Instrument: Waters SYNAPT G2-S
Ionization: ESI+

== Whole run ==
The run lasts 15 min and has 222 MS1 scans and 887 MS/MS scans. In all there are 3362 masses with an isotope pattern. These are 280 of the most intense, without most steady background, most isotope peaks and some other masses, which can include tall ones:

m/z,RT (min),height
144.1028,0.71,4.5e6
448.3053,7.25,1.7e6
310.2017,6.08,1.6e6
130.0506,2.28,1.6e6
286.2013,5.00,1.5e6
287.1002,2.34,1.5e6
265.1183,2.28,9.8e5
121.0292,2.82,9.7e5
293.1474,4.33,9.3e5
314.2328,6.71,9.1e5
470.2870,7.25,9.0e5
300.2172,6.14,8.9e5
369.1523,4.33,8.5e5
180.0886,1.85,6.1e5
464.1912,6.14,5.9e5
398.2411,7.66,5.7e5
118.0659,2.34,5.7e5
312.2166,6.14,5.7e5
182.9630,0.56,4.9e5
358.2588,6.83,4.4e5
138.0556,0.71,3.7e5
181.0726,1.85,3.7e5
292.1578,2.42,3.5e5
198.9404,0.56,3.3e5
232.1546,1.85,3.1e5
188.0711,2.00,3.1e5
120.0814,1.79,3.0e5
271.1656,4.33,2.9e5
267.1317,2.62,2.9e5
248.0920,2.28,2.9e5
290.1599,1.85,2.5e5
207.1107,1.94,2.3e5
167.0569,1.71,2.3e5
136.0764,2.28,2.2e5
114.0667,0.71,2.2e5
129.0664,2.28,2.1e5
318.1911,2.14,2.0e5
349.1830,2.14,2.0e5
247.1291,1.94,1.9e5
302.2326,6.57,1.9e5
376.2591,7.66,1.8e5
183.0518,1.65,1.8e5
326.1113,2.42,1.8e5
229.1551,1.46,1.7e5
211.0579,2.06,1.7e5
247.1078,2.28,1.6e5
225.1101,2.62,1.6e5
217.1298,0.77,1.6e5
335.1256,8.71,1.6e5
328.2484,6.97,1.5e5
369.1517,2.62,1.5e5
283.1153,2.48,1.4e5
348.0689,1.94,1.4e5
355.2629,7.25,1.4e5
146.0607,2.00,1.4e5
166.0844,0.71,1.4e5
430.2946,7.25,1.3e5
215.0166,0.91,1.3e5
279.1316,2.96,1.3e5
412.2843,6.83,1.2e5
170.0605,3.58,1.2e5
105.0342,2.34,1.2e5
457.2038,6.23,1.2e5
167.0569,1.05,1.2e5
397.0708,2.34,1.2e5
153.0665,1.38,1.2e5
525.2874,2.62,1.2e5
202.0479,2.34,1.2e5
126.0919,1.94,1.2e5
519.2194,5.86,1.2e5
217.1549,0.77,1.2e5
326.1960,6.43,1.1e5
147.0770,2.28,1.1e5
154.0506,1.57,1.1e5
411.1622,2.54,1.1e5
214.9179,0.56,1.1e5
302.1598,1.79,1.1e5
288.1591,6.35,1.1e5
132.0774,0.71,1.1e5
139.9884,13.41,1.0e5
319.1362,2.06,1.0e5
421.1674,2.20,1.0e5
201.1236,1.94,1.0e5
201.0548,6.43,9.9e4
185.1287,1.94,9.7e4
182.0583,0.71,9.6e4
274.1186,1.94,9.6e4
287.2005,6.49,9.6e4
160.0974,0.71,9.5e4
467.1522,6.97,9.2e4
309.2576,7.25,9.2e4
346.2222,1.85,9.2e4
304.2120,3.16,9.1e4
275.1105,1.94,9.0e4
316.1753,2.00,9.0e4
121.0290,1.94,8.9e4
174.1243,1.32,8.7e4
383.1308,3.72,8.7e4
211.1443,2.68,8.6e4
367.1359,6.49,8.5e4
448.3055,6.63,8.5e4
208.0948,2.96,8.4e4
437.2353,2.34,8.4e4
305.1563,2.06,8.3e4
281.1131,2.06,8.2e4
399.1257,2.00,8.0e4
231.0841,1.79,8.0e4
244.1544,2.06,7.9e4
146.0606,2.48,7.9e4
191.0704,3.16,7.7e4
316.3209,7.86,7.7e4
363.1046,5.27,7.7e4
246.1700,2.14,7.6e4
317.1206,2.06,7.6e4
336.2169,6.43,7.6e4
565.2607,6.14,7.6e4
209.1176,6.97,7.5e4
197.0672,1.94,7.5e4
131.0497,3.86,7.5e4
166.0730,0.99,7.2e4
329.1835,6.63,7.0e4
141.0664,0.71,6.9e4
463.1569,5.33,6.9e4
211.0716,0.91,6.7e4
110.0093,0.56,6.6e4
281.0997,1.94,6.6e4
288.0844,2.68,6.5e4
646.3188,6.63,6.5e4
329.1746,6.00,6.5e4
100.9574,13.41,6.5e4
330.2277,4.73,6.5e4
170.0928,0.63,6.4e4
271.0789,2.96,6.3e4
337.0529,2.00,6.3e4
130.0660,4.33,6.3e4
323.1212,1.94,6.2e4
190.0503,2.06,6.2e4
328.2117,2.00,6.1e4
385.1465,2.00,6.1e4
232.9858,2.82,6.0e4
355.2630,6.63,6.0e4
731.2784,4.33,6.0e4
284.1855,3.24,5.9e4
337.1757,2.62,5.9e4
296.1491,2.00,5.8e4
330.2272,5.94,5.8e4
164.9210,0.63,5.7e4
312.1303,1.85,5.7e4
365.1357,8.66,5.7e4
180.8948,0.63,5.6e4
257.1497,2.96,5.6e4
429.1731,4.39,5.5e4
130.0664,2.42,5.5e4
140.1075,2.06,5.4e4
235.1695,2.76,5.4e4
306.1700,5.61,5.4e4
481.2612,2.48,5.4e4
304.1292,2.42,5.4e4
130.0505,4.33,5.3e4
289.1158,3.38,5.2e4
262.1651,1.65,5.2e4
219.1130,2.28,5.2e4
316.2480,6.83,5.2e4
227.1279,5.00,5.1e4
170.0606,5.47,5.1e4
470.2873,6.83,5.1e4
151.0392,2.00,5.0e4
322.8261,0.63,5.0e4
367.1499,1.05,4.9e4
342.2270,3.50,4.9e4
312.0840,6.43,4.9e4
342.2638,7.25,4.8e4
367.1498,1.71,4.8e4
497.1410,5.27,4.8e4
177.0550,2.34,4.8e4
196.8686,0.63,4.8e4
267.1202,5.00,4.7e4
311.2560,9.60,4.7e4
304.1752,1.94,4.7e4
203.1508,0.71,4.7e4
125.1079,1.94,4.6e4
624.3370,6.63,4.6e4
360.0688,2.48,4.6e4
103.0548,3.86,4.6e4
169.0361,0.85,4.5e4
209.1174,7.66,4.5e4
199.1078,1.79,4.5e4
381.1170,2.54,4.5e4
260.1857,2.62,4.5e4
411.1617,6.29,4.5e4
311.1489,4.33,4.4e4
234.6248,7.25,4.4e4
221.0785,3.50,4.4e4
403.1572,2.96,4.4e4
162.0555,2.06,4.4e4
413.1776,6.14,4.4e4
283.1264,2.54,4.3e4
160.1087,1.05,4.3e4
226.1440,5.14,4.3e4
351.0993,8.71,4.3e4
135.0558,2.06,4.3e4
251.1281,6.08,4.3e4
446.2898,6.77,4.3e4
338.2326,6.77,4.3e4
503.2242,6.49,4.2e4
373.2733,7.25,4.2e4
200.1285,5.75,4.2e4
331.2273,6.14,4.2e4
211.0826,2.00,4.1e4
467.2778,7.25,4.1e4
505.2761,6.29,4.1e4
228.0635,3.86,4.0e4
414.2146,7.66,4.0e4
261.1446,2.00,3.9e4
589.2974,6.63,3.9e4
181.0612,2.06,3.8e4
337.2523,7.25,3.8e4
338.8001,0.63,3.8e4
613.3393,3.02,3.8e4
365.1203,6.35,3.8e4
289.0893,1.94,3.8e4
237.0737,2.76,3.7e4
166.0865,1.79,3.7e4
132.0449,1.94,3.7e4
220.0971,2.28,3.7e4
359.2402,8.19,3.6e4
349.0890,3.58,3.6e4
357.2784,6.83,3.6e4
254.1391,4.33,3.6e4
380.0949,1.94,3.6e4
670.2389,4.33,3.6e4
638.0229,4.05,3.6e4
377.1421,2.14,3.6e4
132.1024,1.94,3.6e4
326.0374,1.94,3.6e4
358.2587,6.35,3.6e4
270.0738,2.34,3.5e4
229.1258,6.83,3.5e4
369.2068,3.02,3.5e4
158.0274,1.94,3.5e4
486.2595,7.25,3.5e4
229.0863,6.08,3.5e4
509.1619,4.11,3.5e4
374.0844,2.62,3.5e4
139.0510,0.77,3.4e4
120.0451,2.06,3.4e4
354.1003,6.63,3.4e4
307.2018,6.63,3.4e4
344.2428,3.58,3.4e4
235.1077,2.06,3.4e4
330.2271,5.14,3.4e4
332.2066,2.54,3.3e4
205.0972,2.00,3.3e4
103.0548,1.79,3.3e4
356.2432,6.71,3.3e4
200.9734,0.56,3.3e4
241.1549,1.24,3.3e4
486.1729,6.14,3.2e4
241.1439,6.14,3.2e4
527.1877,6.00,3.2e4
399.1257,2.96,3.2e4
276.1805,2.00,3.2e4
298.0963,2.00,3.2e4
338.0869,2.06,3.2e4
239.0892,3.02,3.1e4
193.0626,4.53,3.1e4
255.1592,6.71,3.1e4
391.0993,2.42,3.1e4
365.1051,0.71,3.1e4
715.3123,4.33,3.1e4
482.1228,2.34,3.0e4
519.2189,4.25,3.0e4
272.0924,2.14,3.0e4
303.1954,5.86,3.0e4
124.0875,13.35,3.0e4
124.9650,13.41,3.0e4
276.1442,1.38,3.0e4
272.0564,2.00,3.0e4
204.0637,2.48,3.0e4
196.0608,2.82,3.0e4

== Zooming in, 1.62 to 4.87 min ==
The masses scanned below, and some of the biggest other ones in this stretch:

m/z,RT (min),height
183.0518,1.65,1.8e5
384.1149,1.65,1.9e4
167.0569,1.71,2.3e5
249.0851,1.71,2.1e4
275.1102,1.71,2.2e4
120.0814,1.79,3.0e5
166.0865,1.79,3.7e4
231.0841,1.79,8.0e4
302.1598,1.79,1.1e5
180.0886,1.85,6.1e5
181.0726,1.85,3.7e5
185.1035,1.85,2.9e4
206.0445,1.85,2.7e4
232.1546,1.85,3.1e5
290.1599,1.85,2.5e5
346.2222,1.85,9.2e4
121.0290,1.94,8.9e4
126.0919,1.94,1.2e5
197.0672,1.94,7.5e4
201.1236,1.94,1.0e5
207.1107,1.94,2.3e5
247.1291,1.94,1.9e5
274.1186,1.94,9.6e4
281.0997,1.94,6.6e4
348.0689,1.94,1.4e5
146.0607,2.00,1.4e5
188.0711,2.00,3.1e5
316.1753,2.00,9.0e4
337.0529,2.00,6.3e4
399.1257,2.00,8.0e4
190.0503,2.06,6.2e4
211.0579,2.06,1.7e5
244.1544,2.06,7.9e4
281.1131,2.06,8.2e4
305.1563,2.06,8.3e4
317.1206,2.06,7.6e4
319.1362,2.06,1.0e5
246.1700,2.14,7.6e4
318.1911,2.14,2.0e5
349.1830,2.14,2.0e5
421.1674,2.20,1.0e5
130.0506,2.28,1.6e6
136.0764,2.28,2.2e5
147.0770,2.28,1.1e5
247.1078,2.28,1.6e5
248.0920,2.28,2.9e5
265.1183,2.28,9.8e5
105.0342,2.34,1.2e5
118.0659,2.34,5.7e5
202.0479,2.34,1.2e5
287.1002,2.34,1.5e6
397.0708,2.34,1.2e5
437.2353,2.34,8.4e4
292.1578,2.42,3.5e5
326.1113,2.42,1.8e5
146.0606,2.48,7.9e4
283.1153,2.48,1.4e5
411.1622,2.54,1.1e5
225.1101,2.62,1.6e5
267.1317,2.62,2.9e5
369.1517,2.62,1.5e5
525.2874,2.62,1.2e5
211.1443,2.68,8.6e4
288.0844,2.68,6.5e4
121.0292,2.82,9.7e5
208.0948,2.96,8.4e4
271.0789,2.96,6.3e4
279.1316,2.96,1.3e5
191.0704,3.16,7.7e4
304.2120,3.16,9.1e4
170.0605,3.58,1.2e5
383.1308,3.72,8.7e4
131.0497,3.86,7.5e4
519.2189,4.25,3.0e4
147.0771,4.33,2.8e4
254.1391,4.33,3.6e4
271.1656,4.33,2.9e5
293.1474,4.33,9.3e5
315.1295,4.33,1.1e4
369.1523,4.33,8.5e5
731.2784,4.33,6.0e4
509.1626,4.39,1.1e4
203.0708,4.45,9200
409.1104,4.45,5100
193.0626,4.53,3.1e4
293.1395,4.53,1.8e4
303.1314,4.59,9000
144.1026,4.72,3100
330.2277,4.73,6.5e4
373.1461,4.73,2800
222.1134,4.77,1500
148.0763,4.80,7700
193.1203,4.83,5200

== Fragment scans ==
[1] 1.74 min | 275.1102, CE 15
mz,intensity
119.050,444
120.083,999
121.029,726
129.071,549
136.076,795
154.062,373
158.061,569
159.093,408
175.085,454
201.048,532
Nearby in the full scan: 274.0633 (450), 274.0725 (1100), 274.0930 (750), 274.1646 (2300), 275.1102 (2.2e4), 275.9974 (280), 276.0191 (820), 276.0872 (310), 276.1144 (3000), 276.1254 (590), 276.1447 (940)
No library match. No confident formula. Low-mass fragments fit 129.071 C10H9+.

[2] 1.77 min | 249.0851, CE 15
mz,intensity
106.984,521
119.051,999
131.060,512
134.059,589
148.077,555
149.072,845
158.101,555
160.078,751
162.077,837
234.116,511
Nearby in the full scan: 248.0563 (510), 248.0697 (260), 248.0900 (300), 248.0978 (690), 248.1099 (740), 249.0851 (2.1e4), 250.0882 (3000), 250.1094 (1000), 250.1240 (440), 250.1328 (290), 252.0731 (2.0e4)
Ion formula probably C10H14N2NaO4+. A better scan would help confirm this.

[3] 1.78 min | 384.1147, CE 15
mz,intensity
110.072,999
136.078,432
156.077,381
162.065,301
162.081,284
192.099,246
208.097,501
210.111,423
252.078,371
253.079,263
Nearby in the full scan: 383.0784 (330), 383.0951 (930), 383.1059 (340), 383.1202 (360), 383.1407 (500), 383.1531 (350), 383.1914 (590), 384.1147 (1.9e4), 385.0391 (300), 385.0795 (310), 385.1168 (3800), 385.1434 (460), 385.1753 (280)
Tentatively S-N6-succinyladenosine, O=C(O)CC(Nc1ncnc2c1ncn2C1OC(CO)C(O)C1O)C(=O)O (C14H17N5O8, [M+H]+). A better scan would help confirm this.
Chance of each structure for C14H17N5O8 [M+H]+:
  S-N6-succinyladenosine, O=C(O)CC(Nc1ncnc2c1ncn2C1OC(CO)C(O)C1O)C(=O)O (0.70)
  other (0.30)
Annotated peaks:
  110.072: C5H8N3+
  156.077: C6H10N3O2+
  162.065: C8H8N3O+
  208.097: C11H14NO3+
  253.079: C6H13N4O7+

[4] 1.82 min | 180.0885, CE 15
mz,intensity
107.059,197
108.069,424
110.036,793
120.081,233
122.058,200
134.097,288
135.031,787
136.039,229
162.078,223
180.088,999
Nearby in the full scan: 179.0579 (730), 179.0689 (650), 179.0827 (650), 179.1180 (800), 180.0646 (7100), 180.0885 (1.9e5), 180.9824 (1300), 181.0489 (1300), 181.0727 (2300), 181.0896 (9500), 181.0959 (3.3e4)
C7H10N5O+; most likely C7H9N5O as [M+H]+. No structure assigned.
Chance of each structure for C7H9N5O [M+H]+:
  CN(C)c1nc2nc[nH]c2c(=O)[nH]1 (0.20)
  other (0.80)
Annotated peaks:
  107.059: C6H7N2+ (CH3N3O lost)
  110.036: C4H4N3O+ (C3H6N2 lost)
  135.031: C5H3N4O+ (C2H7N lost)
  162.078: C7H8N5+ (H2O lost)
  180.088: precursor

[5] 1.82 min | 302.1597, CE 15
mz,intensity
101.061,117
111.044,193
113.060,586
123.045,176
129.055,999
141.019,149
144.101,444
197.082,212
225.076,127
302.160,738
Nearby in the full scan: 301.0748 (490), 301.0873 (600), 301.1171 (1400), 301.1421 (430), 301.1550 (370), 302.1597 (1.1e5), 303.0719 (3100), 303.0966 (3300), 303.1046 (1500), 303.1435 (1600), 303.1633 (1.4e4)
Ion formula probably C14H24NO6+. A better scan would help confirm this.
Annotated peaks:
  101.061: C5H9O2+
  111.044: C6H7O2+
  113.060: C6H9O2+
  123.045: C7H7O2+
  129.055: C6H9O3+
  141.019: C6H5O4+
  144.101: C7H14NO2+
  197.082: C10H13O4+
  225.076: C11H13O5+
  302.160: precursor

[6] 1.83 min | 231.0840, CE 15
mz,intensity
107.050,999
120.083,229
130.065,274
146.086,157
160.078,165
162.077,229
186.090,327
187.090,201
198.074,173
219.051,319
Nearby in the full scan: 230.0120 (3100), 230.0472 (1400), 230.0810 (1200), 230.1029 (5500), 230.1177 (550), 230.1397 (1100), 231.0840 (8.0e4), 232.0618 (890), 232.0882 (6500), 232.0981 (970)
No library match. No confident formula.

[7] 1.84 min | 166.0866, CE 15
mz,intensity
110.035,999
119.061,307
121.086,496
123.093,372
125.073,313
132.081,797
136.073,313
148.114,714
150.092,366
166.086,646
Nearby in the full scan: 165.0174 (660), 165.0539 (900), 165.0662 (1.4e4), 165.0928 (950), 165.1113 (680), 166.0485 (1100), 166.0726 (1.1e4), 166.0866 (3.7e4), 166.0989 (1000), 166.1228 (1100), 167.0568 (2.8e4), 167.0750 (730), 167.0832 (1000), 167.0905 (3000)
Ion formula probably C9H12NO2+.

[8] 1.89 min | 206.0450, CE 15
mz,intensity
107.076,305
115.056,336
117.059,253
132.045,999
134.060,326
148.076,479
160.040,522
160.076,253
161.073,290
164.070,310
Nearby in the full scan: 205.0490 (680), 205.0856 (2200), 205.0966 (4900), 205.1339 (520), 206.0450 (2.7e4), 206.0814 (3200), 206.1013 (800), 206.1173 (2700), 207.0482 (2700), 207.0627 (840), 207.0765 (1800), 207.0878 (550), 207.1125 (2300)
Ion formula probably C10H8NO4+. Much of the strong signal is not assigned to this ion.

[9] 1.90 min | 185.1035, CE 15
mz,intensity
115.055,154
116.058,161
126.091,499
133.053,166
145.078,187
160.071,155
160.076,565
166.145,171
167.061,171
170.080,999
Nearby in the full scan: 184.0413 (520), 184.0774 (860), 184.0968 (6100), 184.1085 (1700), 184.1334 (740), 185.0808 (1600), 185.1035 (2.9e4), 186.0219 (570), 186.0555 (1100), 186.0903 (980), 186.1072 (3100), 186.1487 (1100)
Ion formula probably C7H13N4O2+. A better scan would help confirm this. Much of the strong signal is not assigned to this ion.

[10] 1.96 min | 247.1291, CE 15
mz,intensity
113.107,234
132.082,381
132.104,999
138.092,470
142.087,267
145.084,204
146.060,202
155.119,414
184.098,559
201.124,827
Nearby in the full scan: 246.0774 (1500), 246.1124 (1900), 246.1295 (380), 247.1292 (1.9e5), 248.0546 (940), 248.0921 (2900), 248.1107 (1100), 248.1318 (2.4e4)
Ion formula probably C10H19N2O5+. A better scan would help confirm this.
Annotated peaks:
  113.107: C6H13N2+
  132.082: C9H10N+
  138.092: C8H12NO+
  142.087: C7H12NO2+
  146.060: C9H8NO+
  155.119: C8H15N2O+ (C2H4O4 lost)
  184.098: C9H14NO3+ (CH5NO2 lost)
  201.124: C9H17N2O3+ (CH2O2 lost)

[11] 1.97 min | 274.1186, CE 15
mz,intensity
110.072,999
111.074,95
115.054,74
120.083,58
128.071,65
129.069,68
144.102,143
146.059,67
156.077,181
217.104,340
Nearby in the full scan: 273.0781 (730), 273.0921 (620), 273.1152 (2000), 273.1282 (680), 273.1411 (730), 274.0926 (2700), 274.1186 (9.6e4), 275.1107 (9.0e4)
C14H16N3O3+; most likely C14H15N3O3 as [M+H]+. No structure assigned. Class: Carboxylic acids and derivatives. A better scan would help confirm this.
Chance of each structure for C14H15N3O3 [M+H]+:
  O=C(Cc1ccccc1)NC(Cc1cnc[nH]1)C(=O)O (0.45)
  other (0.55)
Annotated peaks:
  110.072: C5H8N3+
  115.054: C9H7+
  128.071: C6H10NO2+
  129.069: C10H9+
  146.059: C9H8NO+
  156.077: C6H10N3O2+

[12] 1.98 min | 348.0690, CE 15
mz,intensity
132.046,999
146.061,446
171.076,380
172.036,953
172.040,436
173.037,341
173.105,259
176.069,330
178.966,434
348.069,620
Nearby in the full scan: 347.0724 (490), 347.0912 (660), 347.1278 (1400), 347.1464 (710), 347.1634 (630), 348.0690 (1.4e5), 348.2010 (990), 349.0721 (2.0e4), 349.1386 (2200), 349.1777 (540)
Ion formula probably C14H15NNaO8+. A better scan would help confirm this.

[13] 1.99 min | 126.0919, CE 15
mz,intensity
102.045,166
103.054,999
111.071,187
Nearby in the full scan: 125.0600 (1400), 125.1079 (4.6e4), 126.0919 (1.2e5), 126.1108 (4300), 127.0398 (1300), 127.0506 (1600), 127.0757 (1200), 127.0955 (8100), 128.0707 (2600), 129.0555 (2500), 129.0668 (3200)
Ion formula probably C7H12NO+. A better scan would help confirm this. Much of the strong signal is not assigned to this ion.

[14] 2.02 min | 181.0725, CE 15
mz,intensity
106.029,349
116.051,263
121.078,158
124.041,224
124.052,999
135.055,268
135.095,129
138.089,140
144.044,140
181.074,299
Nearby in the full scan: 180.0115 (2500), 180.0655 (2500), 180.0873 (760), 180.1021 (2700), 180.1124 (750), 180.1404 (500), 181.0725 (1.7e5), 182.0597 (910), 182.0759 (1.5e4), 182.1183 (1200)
Ion formula probably C7H9N4O2+. A better scan would help confirm this.
Chance of each structure for C7H8N4O2 [M+H]+:
  Theophylline, Cn1c(=O)c2[nH]cnc2n(C)c1=O (0.14)
  other (0.86)
Annotated peaks:
  106.029: C6H4NO+ (CH5N3O lost)
  124.041: C6H6NO2+ (CH3N3 lost)
  124.052: C5H6N3O+ (C2H3NO lost)
  181.074: precursor

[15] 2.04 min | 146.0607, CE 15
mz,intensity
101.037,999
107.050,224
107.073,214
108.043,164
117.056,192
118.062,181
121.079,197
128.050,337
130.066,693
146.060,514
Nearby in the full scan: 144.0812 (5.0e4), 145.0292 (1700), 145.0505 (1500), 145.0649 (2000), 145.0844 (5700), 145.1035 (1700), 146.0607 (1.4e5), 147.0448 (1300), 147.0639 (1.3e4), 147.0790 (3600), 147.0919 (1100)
Elutes with scan 10, whose fragments include this mass, so it may be a piece formed before the scan. Going by this scan only: Ion formula probably C9H8NO+. Much of the strong signal is not assigned to this ion.

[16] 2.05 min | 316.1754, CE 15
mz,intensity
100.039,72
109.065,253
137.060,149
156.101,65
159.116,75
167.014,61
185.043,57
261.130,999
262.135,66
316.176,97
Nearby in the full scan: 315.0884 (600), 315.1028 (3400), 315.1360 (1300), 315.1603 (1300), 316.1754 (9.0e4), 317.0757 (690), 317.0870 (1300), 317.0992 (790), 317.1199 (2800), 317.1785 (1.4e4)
Ion formula probably C15H26NO6+. A better scan would help confirm this. Much of the strong signal is not assigned to this ion.

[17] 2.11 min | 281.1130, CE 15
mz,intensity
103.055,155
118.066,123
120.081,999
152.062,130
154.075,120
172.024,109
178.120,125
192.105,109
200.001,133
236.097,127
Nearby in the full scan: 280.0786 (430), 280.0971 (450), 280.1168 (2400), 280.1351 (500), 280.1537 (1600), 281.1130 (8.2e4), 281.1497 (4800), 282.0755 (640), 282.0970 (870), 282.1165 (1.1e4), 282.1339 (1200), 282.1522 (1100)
C13H17N2O5+; most likely C13H16N2O5 as [M+H]+. No structure assigned. A better scan would help confirm this.
Chance of each structure for C13H16N2O5 [M+H]+:
  H-phe-asp-oh, NC(Cc1ccccc1)C(=O)NC(CC(=O)O)C(=O)O (0.31)
  Asp-Phe, NC(CC(=O)O)C(=O)NC(Cc1ccccc1)C(=O)O (0.04)
  other (0.65)
Annotated peaks:
  103.055: C8H7+
  118.066: C8H8N+
  120.081: C8H10N+
  172.024: C6H6NO5+

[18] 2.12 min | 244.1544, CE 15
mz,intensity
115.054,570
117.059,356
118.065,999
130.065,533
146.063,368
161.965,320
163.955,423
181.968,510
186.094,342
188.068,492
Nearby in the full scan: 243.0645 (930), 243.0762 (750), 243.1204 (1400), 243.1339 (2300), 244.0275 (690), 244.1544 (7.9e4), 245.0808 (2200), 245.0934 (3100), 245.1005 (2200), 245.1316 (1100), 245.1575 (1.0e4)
Ion formula probably C12H22NO4+. A better scan would help confirm this. Much of the strong signal is not assigned to this ion.

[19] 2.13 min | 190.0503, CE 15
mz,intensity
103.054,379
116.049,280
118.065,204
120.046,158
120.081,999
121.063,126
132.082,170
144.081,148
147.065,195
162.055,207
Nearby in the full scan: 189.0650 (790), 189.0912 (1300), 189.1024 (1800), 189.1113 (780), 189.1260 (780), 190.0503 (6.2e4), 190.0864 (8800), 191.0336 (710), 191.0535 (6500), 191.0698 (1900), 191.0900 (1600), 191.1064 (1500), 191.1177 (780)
Ion formula probably C10H8NO3+. Much of the strong signal is not assigned to this ion.

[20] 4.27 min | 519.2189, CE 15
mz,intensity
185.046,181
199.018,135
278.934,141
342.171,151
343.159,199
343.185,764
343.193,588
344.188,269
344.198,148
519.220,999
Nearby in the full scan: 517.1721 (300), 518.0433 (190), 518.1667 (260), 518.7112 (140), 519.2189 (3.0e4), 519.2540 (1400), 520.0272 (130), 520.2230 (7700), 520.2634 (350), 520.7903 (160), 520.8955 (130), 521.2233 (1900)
C25H36NaO10+; most likely C25H36O10 as [M+Na]+. No structure assigned. A better scan would help confirm this.
Annotated peaks:
  343.159: C13H27O10+
  343.185: C19H28NaO4+
  343.193: C21H27O4+
  519.220: precursor

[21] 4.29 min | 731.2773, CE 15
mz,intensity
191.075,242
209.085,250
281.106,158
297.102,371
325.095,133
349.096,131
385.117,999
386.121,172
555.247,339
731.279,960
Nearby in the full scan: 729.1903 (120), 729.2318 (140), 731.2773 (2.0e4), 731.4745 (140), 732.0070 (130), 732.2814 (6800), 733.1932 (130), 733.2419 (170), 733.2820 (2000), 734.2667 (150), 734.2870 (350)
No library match. No confident formula. Losses from the precursor: C6H8O6 to 555.247.

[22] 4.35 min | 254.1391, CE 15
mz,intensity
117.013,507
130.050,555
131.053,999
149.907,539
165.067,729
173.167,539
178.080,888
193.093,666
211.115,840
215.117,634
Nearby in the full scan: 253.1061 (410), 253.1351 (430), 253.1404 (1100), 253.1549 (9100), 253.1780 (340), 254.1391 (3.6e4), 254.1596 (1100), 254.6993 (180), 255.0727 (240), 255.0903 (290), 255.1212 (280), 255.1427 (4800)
Ion formula probably C13H20NO4+. This ion alone may not settle the call. Much of the strong signal is not assigned to this ion.

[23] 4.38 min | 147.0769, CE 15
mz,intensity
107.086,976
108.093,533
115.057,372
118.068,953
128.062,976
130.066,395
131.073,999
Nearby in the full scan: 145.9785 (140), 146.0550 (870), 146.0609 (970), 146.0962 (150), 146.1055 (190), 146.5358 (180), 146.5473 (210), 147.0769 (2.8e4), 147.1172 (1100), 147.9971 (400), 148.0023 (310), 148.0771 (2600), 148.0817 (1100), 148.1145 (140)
Ion formula probably C5H11N2O3+. Possibly formed in the source. Much of the strong signal is not assigned to this ion.

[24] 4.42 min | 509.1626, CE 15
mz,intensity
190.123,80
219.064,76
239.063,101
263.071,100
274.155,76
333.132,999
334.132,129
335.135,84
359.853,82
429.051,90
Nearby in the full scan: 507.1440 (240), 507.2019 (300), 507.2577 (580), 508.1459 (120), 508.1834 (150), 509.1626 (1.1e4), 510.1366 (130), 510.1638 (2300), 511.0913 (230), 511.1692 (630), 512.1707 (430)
Ion formula probably C22H30NaO12+.
Annotated peaks:
  263.071: C17H11O3+
  333.132: C16H22NaO6+

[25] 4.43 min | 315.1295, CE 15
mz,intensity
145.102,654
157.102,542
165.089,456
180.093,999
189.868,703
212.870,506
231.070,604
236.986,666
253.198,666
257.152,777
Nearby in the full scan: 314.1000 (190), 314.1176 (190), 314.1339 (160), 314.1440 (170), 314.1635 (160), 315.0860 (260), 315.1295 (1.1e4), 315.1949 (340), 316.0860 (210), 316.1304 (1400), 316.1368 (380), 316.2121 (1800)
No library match. No confident formula. Low-mass fragments fit 157.102 C12H13+, 145.102 C11H13+.

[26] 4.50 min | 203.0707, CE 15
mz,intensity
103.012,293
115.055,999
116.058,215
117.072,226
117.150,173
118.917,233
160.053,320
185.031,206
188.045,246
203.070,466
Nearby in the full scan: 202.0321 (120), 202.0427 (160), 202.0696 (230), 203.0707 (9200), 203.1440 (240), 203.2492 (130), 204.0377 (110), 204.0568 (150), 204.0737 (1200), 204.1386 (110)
Ion formula probably C12H11O3+.

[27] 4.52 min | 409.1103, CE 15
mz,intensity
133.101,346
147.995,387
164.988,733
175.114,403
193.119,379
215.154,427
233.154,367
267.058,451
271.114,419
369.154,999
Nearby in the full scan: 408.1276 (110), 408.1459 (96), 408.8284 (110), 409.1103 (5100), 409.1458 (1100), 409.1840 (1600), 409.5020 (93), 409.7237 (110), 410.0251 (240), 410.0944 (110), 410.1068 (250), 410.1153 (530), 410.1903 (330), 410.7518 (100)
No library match. No confident formula.

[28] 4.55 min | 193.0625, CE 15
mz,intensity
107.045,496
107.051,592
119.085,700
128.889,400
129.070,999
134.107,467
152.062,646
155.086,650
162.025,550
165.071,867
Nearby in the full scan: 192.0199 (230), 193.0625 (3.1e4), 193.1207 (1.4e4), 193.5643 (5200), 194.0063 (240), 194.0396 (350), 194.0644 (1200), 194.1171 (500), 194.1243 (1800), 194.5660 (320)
Reads as multiply charged ion. This ion alone may not settle the call.

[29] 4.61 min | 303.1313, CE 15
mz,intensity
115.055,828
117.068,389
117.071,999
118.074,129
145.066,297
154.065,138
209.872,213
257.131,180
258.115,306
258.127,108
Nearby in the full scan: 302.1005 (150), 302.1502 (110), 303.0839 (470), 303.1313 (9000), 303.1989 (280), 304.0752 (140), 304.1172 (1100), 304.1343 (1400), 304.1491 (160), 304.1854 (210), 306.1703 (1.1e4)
Ion formula probably C14H20N2NaO4+. This ion alone may not settle the call.
Annotated peaks:
  115.055: C9H7+
  117.071: C9H9+
  145.066: C10H9O+
  154.065: C11H8N+

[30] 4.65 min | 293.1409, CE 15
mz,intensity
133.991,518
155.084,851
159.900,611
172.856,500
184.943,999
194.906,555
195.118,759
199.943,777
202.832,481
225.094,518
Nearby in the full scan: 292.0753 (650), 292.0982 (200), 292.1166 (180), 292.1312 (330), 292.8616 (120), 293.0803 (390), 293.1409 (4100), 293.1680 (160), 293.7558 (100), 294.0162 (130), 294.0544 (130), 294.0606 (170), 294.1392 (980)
Ion formula probably C16H21O5+. A better scan would help confirm this. Much of the strong signal is not assigned to this ion.

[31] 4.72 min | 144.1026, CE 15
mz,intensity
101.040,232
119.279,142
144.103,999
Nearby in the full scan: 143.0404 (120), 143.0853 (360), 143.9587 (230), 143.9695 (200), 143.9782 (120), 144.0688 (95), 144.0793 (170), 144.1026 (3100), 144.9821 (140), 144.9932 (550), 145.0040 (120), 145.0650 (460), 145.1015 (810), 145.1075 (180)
Ion formula probably C7H14NO2+. A better scan would help confirm this.

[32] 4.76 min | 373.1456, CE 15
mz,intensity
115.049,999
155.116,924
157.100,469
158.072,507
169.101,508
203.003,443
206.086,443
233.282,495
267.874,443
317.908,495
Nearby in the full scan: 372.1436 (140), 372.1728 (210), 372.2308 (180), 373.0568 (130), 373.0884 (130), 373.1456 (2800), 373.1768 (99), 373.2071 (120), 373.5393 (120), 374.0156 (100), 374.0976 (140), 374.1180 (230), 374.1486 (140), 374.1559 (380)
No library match. No confident formula. Low-mass fragments fit 169.101 C13H13+.

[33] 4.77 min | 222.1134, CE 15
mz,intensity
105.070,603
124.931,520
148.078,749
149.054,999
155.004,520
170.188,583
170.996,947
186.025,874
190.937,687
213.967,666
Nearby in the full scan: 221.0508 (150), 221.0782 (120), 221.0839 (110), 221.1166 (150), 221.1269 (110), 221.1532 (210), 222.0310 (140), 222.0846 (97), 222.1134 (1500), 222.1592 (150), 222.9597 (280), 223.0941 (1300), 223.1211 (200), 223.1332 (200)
Composition C12H16NO3+; not identified further. A better scan would help confirm this. Much of the strong signal is not assigned to this ion. The spectrum may be mixed.

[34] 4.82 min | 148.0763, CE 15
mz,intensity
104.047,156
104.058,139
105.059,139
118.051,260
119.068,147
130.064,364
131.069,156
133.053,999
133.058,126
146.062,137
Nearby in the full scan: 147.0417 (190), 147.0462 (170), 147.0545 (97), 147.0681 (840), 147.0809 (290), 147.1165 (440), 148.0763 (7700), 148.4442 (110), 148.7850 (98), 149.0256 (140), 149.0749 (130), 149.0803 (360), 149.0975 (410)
Ion formula probably C9H10NO+.
Chance of each structure for C9H9NO [M+H]+:
  7-methyl-6,7-dihydrocyclopenta[c]pyridin-5-one, CC1CC(=O)c2ccncc21 (0.12)
  other (0.88)
Annotated peaks:
  130.064: C9H8N+ (H2O lost)

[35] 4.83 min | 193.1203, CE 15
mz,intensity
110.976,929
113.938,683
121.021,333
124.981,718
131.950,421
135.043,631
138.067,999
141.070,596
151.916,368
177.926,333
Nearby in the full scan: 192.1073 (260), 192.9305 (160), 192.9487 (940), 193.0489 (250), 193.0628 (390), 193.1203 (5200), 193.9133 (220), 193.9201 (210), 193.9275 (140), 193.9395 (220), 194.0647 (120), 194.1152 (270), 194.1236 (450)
Ion formula probably C12H17O2+. A better scan would help confirm this. Much of the strong signal is not assigned to this ion.

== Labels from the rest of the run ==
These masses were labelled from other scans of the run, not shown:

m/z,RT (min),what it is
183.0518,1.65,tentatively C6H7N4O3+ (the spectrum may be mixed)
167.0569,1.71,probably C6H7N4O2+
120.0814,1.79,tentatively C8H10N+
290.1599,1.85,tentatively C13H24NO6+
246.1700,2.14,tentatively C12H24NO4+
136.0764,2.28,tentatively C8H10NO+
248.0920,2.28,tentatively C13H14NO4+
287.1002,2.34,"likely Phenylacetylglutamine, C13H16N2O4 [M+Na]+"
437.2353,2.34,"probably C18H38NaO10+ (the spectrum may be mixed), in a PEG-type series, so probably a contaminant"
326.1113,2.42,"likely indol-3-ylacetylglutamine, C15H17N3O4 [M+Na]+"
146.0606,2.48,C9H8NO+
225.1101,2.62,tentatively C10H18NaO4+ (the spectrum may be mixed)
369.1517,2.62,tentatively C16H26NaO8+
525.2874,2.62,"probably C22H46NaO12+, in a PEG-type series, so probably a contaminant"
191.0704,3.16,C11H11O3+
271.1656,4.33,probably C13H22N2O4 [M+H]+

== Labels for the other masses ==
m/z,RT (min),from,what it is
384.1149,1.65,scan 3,"tentatively S-N6-succinyladenosine, C14H17N5O8 [M+H]+"
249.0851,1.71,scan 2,tentatively C10H14N2NaO4+
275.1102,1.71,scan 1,no label
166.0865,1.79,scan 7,tentatively C9H12NO2+
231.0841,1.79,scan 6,no label
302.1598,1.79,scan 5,tentatively C14H24NO6+
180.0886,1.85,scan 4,probably C7H9N5O [M+H]+
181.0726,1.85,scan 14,tentatively C7H9N4O2+
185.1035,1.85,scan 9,tentatively C7H13N4O2+ (the spectrum may be mixed)
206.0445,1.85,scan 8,tentatively C10H8NO4+ (the spectrum may be mixed)
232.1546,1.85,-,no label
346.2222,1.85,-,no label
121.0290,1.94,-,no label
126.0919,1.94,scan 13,tentatively C7H12NO+ (the spectrum may be mixed)
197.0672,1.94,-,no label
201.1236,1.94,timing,probably an in-source fragment of the molecule that gives 247.1291 (tentatively C10H19N2O5+)
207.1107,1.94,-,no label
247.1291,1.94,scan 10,tentatively C10H19N2O5+
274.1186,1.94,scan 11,probably C14H15N3O3 [M+H]+
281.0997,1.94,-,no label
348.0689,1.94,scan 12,tentatively C14H15NNaO8+
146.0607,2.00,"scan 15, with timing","C9H8NO+, probably an in-source fragment of the molecule that gives 247.1291 (tentatively C10H19N2O5+)"
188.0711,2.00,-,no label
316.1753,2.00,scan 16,tentatively C15H26NO6+ (the spectrum may be mixed)
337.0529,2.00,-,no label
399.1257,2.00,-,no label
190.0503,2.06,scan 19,tentatively C10H8NO3+ (the spectrum may be mixed)
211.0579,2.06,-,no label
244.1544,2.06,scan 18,tentatively C12H22NO4+ (the spectrum may be mixed)
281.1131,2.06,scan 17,probably C13H16N2O5 [M+H]+
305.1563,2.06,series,"likely a PEG-type polymer or detergent, one of a series with steps of C2H4O"
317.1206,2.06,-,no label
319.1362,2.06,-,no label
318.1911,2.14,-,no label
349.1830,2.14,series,"likely a PEG-type polymer or detergent, one of a series with steps of C2H4O"
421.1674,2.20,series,"likely a PEG-type polymer or detergent, one of a series with steps of C2H4O"
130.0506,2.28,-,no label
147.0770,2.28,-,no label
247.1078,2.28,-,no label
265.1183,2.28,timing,probably [M+H]+ of the molecule that gives 287.1002 (likely Phenylacetylglutamine)
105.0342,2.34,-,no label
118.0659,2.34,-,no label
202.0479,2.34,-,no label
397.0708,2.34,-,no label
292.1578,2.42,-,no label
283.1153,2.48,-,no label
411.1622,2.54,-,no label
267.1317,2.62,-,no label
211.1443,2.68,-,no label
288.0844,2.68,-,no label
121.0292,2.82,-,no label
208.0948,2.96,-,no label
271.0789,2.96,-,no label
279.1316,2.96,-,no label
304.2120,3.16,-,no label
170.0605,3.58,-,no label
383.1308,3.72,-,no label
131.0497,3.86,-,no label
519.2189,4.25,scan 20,probably C25H36O10 [M+Na]+
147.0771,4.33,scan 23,tentatively C5H11N2O3+ (the spectrum may be mixed)
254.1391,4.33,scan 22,tentatively C13H20NO4+ (the spectrum may be mixed)
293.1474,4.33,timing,probably [M+Na]+ of the molecule that gives 271.1656 (C13H22N2O4)
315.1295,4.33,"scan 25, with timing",probably [M+2Na-H]+ of the molecule that gives 271.1656 (C13H22N2O4)
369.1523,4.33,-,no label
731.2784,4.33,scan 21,no label
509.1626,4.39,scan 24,tentatively C22H30NaO12+
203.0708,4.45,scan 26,tentatively C12H11O3+
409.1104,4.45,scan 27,no label
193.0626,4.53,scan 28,probably a multiply charged ion
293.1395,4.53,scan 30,tentatively C16H21O5+ (the spectrum may be mixed)
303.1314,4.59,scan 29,tentatively C14H20N2NaO4+
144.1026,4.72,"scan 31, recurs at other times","tentatively C7H14NO2+ (perhaps background, or a peak's tail)"
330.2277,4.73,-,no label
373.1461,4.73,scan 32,no label
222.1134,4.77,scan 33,probably C12H16NO3+ (the spectrum may be mixed)
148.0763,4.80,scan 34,tentatively C9H10NO+
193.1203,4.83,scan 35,tentatively C12H17O2+ (the spectrum may be mixed)

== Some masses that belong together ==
- At 2.34 min, 2 masses probably come from one molecule, likely Phenylacetylglutamine (C13H16N2O4): 287.1002 [M+Na]+ and 265.1183 [M+H]+.
- At 4.33 min, 3 masses probably come from one molecule, C13H22N2O4: 271.1656 [M+H]+, 293.1474 [M+Na]+ and 315.1295 [M+2Na-H]+.